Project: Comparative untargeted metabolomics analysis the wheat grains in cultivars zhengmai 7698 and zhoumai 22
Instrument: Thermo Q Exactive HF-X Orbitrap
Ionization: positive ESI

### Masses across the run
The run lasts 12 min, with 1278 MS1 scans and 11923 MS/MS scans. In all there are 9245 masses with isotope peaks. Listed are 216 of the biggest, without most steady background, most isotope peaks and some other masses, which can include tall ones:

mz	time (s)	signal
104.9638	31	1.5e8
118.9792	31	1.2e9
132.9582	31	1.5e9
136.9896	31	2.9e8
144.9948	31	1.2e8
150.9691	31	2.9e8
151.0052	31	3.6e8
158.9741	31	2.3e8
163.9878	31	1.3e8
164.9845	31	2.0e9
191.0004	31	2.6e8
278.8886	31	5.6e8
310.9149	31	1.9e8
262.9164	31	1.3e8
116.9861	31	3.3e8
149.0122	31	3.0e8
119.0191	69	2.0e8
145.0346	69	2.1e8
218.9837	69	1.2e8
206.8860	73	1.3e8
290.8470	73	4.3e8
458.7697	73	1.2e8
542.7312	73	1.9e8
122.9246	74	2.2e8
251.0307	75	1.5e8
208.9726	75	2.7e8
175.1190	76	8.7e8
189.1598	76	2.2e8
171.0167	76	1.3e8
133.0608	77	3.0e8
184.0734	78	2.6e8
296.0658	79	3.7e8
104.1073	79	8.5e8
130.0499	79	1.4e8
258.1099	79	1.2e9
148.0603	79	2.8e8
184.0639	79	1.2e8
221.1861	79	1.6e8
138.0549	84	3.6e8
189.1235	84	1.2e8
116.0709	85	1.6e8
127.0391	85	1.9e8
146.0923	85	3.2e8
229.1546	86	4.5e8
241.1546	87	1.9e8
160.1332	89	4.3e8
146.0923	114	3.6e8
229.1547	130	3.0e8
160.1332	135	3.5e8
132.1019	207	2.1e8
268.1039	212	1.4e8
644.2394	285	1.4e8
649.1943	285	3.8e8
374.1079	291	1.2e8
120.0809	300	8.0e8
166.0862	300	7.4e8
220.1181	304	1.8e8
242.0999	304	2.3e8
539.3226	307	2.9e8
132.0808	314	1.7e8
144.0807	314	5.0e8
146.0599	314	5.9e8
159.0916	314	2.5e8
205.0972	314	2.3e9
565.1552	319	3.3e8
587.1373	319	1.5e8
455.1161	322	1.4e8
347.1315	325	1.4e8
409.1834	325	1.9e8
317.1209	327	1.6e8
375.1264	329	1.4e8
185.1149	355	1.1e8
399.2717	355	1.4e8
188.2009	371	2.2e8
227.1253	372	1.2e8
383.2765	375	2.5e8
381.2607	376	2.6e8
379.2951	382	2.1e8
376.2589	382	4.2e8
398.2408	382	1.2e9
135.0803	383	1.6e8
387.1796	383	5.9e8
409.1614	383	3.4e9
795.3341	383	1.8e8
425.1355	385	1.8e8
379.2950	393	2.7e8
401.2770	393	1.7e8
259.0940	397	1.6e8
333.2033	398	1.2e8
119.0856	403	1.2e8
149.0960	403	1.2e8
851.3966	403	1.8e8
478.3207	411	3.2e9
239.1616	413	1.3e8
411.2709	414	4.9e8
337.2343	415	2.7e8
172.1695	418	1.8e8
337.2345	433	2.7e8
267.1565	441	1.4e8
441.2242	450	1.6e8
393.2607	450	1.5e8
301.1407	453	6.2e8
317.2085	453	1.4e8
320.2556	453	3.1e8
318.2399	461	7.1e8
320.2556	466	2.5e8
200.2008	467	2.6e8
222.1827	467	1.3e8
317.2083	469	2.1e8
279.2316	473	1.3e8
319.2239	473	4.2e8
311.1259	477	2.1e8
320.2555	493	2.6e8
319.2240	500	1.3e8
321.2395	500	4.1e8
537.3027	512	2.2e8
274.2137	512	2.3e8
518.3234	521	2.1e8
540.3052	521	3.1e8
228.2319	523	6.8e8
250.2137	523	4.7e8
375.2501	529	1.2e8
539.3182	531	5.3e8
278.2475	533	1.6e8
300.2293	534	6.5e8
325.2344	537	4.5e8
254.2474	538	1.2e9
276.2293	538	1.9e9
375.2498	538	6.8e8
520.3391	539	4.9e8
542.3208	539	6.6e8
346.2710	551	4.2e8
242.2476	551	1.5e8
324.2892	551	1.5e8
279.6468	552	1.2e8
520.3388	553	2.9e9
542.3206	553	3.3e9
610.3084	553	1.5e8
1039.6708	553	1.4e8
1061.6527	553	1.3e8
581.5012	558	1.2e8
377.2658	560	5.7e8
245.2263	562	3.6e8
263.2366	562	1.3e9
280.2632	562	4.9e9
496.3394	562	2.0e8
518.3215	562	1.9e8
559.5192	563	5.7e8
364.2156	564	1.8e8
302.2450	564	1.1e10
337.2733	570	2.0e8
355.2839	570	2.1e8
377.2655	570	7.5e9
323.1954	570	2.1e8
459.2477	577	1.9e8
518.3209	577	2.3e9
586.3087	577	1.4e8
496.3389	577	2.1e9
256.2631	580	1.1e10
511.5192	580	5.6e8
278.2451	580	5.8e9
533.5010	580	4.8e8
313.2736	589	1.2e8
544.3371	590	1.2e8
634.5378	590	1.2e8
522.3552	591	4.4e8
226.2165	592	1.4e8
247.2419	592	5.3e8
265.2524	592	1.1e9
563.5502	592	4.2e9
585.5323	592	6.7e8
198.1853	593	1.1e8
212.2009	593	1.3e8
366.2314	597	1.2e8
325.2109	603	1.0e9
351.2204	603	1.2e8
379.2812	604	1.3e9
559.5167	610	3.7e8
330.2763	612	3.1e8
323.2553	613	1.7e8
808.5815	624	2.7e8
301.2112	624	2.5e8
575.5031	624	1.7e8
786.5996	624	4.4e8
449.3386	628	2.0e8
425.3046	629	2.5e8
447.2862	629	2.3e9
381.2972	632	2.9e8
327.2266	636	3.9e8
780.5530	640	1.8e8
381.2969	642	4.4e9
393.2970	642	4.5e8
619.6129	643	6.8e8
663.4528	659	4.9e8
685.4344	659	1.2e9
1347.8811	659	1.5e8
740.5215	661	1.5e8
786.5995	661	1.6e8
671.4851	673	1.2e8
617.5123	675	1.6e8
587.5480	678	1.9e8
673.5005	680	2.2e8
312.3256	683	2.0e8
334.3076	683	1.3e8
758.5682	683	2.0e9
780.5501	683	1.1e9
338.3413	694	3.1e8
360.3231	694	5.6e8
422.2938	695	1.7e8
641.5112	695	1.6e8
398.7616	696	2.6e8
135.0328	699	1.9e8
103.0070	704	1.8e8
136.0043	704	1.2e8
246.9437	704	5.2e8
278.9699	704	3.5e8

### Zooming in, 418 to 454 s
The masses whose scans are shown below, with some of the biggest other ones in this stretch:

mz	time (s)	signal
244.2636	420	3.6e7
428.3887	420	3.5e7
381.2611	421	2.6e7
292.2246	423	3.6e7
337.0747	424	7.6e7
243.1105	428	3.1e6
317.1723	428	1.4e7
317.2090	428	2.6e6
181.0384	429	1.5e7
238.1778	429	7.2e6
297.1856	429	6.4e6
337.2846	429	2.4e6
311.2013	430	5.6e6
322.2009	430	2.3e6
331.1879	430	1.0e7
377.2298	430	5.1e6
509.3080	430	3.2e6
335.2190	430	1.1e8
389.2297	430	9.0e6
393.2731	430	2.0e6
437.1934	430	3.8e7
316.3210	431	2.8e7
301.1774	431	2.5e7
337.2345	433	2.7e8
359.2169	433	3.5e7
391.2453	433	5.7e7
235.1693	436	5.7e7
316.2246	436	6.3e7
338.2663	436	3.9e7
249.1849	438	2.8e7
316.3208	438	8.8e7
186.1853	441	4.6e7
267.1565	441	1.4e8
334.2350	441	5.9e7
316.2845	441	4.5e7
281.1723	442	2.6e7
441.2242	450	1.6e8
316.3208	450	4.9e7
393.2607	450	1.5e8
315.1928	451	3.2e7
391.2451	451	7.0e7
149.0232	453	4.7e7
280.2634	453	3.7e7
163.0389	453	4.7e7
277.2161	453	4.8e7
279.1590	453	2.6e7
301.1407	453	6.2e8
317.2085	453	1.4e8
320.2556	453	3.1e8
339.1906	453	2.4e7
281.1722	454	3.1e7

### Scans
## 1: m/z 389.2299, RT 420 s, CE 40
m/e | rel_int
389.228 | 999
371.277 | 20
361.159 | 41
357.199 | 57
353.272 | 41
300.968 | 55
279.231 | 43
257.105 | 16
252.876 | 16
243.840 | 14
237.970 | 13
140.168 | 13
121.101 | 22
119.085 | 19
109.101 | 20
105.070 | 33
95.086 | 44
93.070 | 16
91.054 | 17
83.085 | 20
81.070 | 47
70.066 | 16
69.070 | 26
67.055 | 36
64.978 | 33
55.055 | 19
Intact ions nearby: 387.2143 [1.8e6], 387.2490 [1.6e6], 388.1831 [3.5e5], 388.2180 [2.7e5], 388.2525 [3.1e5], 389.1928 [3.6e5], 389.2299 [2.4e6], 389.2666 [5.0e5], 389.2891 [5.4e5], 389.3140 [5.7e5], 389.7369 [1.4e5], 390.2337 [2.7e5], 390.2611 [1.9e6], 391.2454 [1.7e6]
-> Small ions: 121.101 C9H13+, 119.085 C9H11+, 109.101 C8H13+, 105.070 C8H9+, 95.086 C7H11+, 93.070 C7H9+, 91.054 C7H7+, 83.085 C6H11+, 81.070 C6H9+, 70.066 C4H8N+, 69.070 C5H9+, 67.055 C5H7+, 55.055 C4H7+. Possible markers: 91.054 (benzyl or tropylium), 70.066 (proline immonium).

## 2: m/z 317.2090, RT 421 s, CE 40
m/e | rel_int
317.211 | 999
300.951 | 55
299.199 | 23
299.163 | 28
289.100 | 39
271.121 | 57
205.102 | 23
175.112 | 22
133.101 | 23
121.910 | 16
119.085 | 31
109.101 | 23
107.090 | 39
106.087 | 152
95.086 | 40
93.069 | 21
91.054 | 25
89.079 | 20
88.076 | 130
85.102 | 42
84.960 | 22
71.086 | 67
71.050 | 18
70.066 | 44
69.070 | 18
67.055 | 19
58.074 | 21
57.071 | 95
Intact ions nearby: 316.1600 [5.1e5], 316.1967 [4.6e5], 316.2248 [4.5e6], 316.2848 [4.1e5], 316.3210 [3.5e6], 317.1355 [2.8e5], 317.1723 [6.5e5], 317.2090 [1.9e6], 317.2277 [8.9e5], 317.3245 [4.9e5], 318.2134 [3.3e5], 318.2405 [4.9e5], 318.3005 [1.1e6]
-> Small ions: 133.101 C10H13+, 119.085 C9H11+, 106.087 C4H12NO2+, 95.086 C7H11+, 93.069 C7H9+, 91.054 C7H7+, 88.076 C4H10NO+, 85.102 C6H13+, 71.086 C5H11+, 71.050 C4H7O+, 70.066 C4H8N+, 69.070 C5H9+, 67.055 C5H7+, 57.071 C4H9+. Possible markers: 91.054 (benzyl or tropylium), 70.066 (proline immonium). The spectrum may be mixed.

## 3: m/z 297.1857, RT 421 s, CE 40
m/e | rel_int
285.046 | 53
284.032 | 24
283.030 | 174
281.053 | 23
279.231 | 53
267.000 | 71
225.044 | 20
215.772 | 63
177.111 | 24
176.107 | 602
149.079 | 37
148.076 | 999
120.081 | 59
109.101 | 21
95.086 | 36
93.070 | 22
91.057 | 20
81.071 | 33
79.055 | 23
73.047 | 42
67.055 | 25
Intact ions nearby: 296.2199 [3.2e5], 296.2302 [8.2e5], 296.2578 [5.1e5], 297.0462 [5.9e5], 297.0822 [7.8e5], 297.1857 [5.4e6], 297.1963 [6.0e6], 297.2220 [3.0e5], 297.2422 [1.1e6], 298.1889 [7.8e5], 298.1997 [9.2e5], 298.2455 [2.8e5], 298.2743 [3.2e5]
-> Probably not a sample metabolite as such: magnesium adduct ion, MgC14H29N2OS+. A better scan would help confirm this. Estimated probability 0.93. The spectrum may be mixed.

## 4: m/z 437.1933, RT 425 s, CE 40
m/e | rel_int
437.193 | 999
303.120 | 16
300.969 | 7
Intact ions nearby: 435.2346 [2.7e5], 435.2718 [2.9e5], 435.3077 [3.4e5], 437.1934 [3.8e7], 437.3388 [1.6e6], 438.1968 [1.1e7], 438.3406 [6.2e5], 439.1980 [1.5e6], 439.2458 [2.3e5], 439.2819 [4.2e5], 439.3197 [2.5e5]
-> Best ion formula, uncertain: C24H30NaO6+. A better scan would help confirm this. Estimated probability 0.83.
Annotated peaks:
437.193 precursor
303.120 C15H20NaO5+
Candidates for C24H30O6 [M+Na]+, with the chance of each:
CCc1ccc(C2OC3COC(c4ccc(CC)cc4)OC3C(C(O)CO)O2)cc1: 0.06
Eplerenone, COC(=O)C1CC2=CC(=O)CCC2(C)C23OC2CC2(C)C(CCC24CCC(=O)O4)C13: 0.03
Dimethyldibenzylidene sorbitol, Cc1ccc(C2OC3COC(c4ccc(C)c(C)c4)OC3C(C(O)CO)O2)cc1C: 0.03
not listed: 0.88

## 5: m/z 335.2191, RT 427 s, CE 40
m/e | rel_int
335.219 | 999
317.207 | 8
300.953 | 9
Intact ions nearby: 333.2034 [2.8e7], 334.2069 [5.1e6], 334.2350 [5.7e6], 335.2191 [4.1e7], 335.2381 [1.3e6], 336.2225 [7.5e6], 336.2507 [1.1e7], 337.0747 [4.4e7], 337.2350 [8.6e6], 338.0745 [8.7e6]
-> Best ion formula, uncertain: C18H32NaO4+. A better scan would help confirm this.

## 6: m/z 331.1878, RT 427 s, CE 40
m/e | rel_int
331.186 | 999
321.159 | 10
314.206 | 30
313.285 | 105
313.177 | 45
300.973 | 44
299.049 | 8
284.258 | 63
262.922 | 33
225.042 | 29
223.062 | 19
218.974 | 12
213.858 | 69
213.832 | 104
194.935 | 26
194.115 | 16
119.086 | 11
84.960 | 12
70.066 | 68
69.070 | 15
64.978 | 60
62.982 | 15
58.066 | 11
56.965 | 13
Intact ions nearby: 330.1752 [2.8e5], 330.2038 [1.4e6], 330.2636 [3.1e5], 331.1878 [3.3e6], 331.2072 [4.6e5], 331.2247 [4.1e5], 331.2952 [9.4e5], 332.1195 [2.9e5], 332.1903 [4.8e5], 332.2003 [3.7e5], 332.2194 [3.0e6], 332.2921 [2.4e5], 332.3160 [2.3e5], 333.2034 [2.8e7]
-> Small ions: 119.086 C9H11+, 70.066 C4H8N+, 69.070 C5H9+, 58.066 C3H8N+. Possible markers: 70.066 (proline immonium).

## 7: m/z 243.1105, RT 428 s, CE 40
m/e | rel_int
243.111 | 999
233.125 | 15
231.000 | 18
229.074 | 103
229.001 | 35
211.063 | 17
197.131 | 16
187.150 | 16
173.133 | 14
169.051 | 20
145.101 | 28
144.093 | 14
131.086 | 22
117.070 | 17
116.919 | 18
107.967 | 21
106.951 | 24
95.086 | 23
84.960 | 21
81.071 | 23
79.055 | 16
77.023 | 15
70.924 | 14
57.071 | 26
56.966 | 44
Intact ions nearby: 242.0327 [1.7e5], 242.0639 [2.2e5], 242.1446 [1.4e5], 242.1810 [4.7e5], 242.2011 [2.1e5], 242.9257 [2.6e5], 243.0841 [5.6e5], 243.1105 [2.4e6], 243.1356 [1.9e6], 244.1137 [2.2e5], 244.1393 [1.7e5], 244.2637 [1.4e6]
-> Small ions: 145.101 C11H13+, 131.086 C10H11+, 117.070 C9H9+, 95.086 C7H11+, 81.071 C6H9+, 79.055 C6H7+, 77.023 C2H5O3+, 57.071 C4H9+. The spectrum may be mixed.

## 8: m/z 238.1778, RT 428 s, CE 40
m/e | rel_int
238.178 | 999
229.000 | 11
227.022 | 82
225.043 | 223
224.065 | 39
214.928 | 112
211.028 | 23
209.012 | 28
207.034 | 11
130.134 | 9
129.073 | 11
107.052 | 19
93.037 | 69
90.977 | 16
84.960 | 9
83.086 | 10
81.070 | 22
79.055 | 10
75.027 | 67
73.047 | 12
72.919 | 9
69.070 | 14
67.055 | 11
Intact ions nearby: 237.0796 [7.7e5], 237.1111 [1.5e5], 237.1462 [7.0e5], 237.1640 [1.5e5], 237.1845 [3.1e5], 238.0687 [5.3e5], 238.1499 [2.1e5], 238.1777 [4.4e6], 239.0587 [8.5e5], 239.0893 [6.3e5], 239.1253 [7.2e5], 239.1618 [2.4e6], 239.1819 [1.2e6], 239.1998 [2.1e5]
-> Small ions: 69.070 C5H9+.

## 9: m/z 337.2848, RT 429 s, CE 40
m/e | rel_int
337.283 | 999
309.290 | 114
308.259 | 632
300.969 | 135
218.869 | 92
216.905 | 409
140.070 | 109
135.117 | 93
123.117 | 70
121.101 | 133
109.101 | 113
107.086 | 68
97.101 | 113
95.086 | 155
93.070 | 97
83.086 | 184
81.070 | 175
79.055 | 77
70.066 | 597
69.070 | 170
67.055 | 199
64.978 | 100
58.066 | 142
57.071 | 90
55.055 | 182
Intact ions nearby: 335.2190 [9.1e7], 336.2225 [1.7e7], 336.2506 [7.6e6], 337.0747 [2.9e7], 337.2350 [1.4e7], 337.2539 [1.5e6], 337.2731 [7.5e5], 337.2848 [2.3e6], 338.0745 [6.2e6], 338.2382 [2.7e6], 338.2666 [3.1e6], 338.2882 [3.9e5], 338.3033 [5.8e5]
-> Best ion formula, uncertain: C20H37N2O2+. Estimated probability 0.65. The spectrum may be mixed.
Annotated peaks:
337.283 precursor
309.290 C19H37N2O+ (loss of CO)
308.259 C19H34NO2+ (loss of CH3N)
140.070 C7H10NO2+
135.117 C10H15+
123.117 C9H15+
121.101 C9H13+
109.101 C8H13+
107.086 C8H11+
97.101 C7H13+
95.086 C7H11+
93.070 C7H9+
83.086 C6H11+
81.070 C6H9+
79.055 C6H7+
70.066 C4H8N+
69.070 C5H9+
67.055 C5H7+
58.066 C3H8N+
57.071 C4H9+
55.055 C4H7+

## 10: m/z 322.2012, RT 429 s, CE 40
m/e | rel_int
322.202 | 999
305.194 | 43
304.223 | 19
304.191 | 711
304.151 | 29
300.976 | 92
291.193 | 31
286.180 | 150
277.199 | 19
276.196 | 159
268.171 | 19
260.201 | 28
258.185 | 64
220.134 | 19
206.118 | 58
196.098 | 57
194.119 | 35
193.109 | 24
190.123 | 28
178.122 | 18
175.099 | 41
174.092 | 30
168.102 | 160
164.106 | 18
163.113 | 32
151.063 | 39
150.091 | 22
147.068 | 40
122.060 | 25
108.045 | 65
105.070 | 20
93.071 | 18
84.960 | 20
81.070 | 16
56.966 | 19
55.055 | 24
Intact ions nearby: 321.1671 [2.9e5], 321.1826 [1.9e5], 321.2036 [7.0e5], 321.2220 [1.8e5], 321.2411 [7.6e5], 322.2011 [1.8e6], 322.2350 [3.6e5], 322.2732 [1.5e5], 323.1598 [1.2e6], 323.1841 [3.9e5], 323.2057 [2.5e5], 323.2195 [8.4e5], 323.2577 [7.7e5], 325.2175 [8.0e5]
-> Likely formula C18H27NO4 ([M+H]+, ion C18H28NO4+). Estimated probability 0.96.
Annotated peaks:
322.202 precursor
304.191 C18H26NO3+ (loss of H2O)
286.180 C18H24NO2+ (loss of 2 H2O)
276.196 C17H26NO2+ (loss of CH2O2)
258.185 C17H24NO+ (loss of CH2O2 + H2O)
206.118 C12H16NO2+
196.098 C10H14NO3+
194.119 C11H16NO2+
174.092 C11H12NO+
168.102 C9H14NO2+
108.045 C6H6NO+

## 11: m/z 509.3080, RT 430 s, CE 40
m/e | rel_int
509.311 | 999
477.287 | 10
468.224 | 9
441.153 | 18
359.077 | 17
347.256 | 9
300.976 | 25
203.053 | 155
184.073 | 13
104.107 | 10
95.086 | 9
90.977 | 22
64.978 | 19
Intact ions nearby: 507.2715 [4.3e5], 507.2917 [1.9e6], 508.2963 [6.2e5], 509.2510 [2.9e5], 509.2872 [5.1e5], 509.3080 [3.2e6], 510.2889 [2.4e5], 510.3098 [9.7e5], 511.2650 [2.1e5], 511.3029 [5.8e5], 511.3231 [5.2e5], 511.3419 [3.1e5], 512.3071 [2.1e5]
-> Likely formula C26H46O8 ([M+Na]+, ion C26H46NaO8+). Estimated probability 0.94.
Annotated peaks:
509.311 precursor
347.256 C20H36NaO3+
203.053 C6H12NaO6+
95.086 C7H11+

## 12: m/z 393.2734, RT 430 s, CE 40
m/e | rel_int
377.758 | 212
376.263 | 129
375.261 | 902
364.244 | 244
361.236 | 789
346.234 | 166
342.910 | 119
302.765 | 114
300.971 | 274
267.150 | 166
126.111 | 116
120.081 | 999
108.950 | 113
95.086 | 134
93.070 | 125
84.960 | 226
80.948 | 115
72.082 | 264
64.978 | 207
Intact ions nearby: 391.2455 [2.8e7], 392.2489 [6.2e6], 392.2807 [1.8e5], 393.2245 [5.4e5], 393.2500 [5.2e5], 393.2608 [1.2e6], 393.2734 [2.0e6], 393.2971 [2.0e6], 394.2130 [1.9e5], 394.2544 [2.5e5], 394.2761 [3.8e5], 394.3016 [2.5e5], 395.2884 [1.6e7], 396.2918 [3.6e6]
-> Small ions: 120.081 C8H10N+, 95.086 C7H11+, 93.070 C7H9+, 72.082 C4H10N+. Possible markers: 120.081 (phenylalanine immonium). The spectrum may be mixed.

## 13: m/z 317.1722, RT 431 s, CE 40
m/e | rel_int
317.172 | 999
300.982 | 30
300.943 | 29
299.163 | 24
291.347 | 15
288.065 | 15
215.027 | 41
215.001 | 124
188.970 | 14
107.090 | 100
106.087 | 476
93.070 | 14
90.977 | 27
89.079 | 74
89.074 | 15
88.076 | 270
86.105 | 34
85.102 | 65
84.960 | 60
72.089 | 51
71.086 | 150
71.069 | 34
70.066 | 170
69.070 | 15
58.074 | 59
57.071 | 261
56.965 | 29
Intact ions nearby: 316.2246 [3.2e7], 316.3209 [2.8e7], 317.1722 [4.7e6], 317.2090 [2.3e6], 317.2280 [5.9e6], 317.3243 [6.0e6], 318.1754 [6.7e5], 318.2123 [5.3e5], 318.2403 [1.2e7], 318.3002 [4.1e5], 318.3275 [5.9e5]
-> Small ions: 106.087 C4H12NO2+, 88.076 C4H10NO+, 85.102 C6H13+, 71.086 C5H11+, 70.066 C4H8N+, 57.071 C4H9+. Possible markers: 70.066 (proline immonium). The spectrum may be mixed.

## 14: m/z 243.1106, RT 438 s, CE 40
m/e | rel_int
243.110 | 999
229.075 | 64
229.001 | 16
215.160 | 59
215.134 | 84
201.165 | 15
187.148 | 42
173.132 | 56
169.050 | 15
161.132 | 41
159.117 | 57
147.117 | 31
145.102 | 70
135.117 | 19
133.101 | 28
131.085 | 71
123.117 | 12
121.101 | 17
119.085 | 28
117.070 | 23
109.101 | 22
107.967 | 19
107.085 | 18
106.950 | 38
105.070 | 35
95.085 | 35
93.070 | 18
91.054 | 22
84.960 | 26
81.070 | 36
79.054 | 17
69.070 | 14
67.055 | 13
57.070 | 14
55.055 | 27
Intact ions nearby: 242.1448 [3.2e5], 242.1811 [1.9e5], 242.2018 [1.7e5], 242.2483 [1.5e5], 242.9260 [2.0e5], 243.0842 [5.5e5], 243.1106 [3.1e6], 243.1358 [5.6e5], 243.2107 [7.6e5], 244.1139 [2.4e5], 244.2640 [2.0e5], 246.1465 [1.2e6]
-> Composition C12H16N2NaO2+; not identified further. This ion alone may not settle the call. Estimated probability 0.98.
Annotated peaks:
243.110 precursor
169.050 C9H8NNaO+•
159.117 C12H15+ (loss of HN2NaO2)
147.117 C11H15+ (loss of CHN2NaO2)
145.102 C11H13+ (loss of CH3N2NaO2)
135.117 C10H15+
133.101 C10H13+
131.085 C10H11+
123.117 C9H15+
121.101 C9H13+
119.085 C9H11+
117.070 C9H9+
109.101 C8H13+
107.085 C8H11+
105.070 C8H9+
95.085 C7H11+
93.070 C7H9+
91.054 C7H7+
81.070 C6H9+
79.054 C6H7+
69.070 C5H9+
67.055 C5H7+
57.070 C4H9+
55.055 C4H7+

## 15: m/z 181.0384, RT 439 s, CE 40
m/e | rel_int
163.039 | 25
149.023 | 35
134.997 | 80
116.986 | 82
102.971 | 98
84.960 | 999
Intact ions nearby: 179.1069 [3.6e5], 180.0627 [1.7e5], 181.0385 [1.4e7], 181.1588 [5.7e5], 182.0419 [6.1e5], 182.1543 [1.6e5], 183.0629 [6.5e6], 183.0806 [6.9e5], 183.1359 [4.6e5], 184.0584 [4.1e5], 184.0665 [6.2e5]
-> Reads as inorganic or metal-containing ion. Estimated probability 0.80.

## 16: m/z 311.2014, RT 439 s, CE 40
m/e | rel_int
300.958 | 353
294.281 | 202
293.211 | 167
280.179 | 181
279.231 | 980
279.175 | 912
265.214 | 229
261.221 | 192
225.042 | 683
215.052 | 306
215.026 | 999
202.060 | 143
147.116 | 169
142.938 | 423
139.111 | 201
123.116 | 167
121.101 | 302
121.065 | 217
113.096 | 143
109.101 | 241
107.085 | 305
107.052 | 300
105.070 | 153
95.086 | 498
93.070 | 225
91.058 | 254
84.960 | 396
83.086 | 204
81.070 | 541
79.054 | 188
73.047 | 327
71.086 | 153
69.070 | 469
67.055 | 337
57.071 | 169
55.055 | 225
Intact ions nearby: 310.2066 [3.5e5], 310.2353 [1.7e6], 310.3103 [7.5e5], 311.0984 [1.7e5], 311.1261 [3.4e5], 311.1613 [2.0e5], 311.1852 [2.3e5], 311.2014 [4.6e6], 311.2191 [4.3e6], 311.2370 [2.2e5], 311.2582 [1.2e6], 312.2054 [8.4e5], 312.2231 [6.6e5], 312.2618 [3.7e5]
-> Small ions: 147.116 C11H15+, 123.116 C9H15+, 121.101 C9H13+, 109.101 C8H13+, 107.085 C8H11+, 105.070 C8H9+, 95.086 C7H11+, 93.070 C7H9+, 83.086 C6H11+, 81.070 C6H9+, 79.054 C6H7+, 71.086 C5H11+, 69.070 C5H9+, 67.055 C5H7+, 57.071 C4H9+, 55.055 C4H7+. The spectrum may be mixed.

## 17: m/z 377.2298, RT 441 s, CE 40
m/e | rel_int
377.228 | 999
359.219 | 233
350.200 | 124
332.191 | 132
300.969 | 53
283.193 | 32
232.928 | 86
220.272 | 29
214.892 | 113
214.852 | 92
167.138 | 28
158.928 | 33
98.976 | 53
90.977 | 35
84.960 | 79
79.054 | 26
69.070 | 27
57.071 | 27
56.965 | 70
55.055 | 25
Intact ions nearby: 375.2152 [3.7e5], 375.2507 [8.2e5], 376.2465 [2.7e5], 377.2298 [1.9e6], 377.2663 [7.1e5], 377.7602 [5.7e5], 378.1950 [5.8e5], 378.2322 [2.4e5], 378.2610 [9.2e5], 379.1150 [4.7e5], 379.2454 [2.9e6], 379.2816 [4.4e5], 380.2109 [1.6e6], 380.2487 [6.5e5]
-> Losses from the precursor: H2O to 359.219. Small ions: 79.054 C6H7+, 69.070 C5H9+, 57.071 C4H9+, 55.055 C4H7+.

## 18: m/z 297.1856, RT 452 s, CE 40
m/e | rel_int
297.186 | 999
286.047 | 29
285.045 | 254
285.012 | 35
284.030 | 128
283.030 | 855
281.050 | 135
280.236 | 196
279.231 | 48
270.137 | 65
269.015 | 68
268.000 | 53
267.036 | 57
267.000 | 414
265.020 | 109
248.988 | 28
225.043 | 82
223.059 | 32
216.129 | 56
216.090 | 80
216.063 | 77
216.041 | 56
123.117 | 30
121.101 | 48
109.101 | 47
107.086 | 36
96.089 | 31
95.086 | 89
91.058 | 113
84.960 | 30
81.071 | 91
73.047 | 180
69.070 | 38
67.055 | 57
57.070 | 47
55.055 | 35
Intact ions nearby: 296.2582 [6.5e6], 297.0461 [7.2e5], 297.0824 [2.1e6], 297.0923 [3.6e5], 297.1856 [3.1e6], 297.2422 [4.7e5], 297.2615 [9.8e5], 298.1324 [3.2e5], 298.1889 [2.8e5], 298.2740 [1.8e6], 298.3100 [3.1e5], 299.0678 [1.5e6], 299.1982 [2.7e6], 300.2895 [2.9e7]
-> Small ions: 121.101 C9H13+, 109.101 C8H13+, 95.086 C7H11+, 81.071 C6H9+, 67.055 C5H7+, 57.070 C4H9+. The spectrum may be mixed.

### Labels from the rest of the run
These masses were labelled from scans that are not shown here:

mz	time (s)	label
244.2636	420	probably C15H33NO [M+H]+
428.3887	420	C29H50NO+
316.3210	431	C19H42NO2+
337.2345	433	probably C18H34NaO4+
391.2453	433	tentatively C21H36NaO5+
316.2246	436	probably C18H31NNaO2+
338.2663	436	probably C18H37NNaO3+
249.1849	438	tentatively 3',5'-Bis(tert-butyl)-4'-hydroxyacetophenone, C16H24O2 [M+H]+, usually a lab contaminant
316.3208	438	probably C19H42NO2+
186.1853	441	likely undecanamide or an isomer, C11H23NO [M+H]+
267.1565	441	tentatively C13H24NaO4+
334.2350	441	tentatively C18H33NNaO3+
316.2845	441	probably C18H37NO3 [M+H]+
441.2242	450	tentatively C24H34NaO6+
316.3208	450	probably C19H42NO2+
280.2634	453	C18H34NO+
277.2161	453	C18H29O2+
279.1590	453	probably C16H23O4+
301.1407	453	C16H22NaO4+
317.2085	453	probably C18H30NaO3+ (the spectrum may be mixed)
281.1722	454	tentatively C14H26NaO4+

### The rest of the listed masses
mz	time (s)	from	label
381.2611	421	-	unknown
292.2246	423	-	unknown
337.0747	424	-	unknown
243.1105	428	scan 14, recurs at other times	probably C12H16N2NaO2+ (perhaps background, or a peak's tail)
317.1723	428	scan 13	unknown
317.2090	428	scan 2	unknown
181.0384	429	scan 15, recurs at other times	probably an inorganic or metal-containing ion (perhaps background, or a peak's tail)
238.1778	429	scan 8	unknown
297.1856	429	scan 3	probably a magnesium adduct ion
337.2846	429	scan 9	tentatively C20H37N2O2+ (the spectrum may be mixed)
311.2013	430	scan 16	unknown
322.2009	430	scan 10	probably C18H27NO4 [M+H]+
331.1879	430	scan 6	unknown
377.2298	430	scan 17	unknown
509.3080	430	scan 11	probably C26H46O8 [M+Na]+
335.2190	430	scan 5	tentatively C18H32NaO4+
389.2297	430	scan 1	unknown
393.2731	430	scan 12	unknown
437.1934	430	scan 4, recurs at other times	tentatively C24H30NaO6+ (perhaps background, or a peak's tail)
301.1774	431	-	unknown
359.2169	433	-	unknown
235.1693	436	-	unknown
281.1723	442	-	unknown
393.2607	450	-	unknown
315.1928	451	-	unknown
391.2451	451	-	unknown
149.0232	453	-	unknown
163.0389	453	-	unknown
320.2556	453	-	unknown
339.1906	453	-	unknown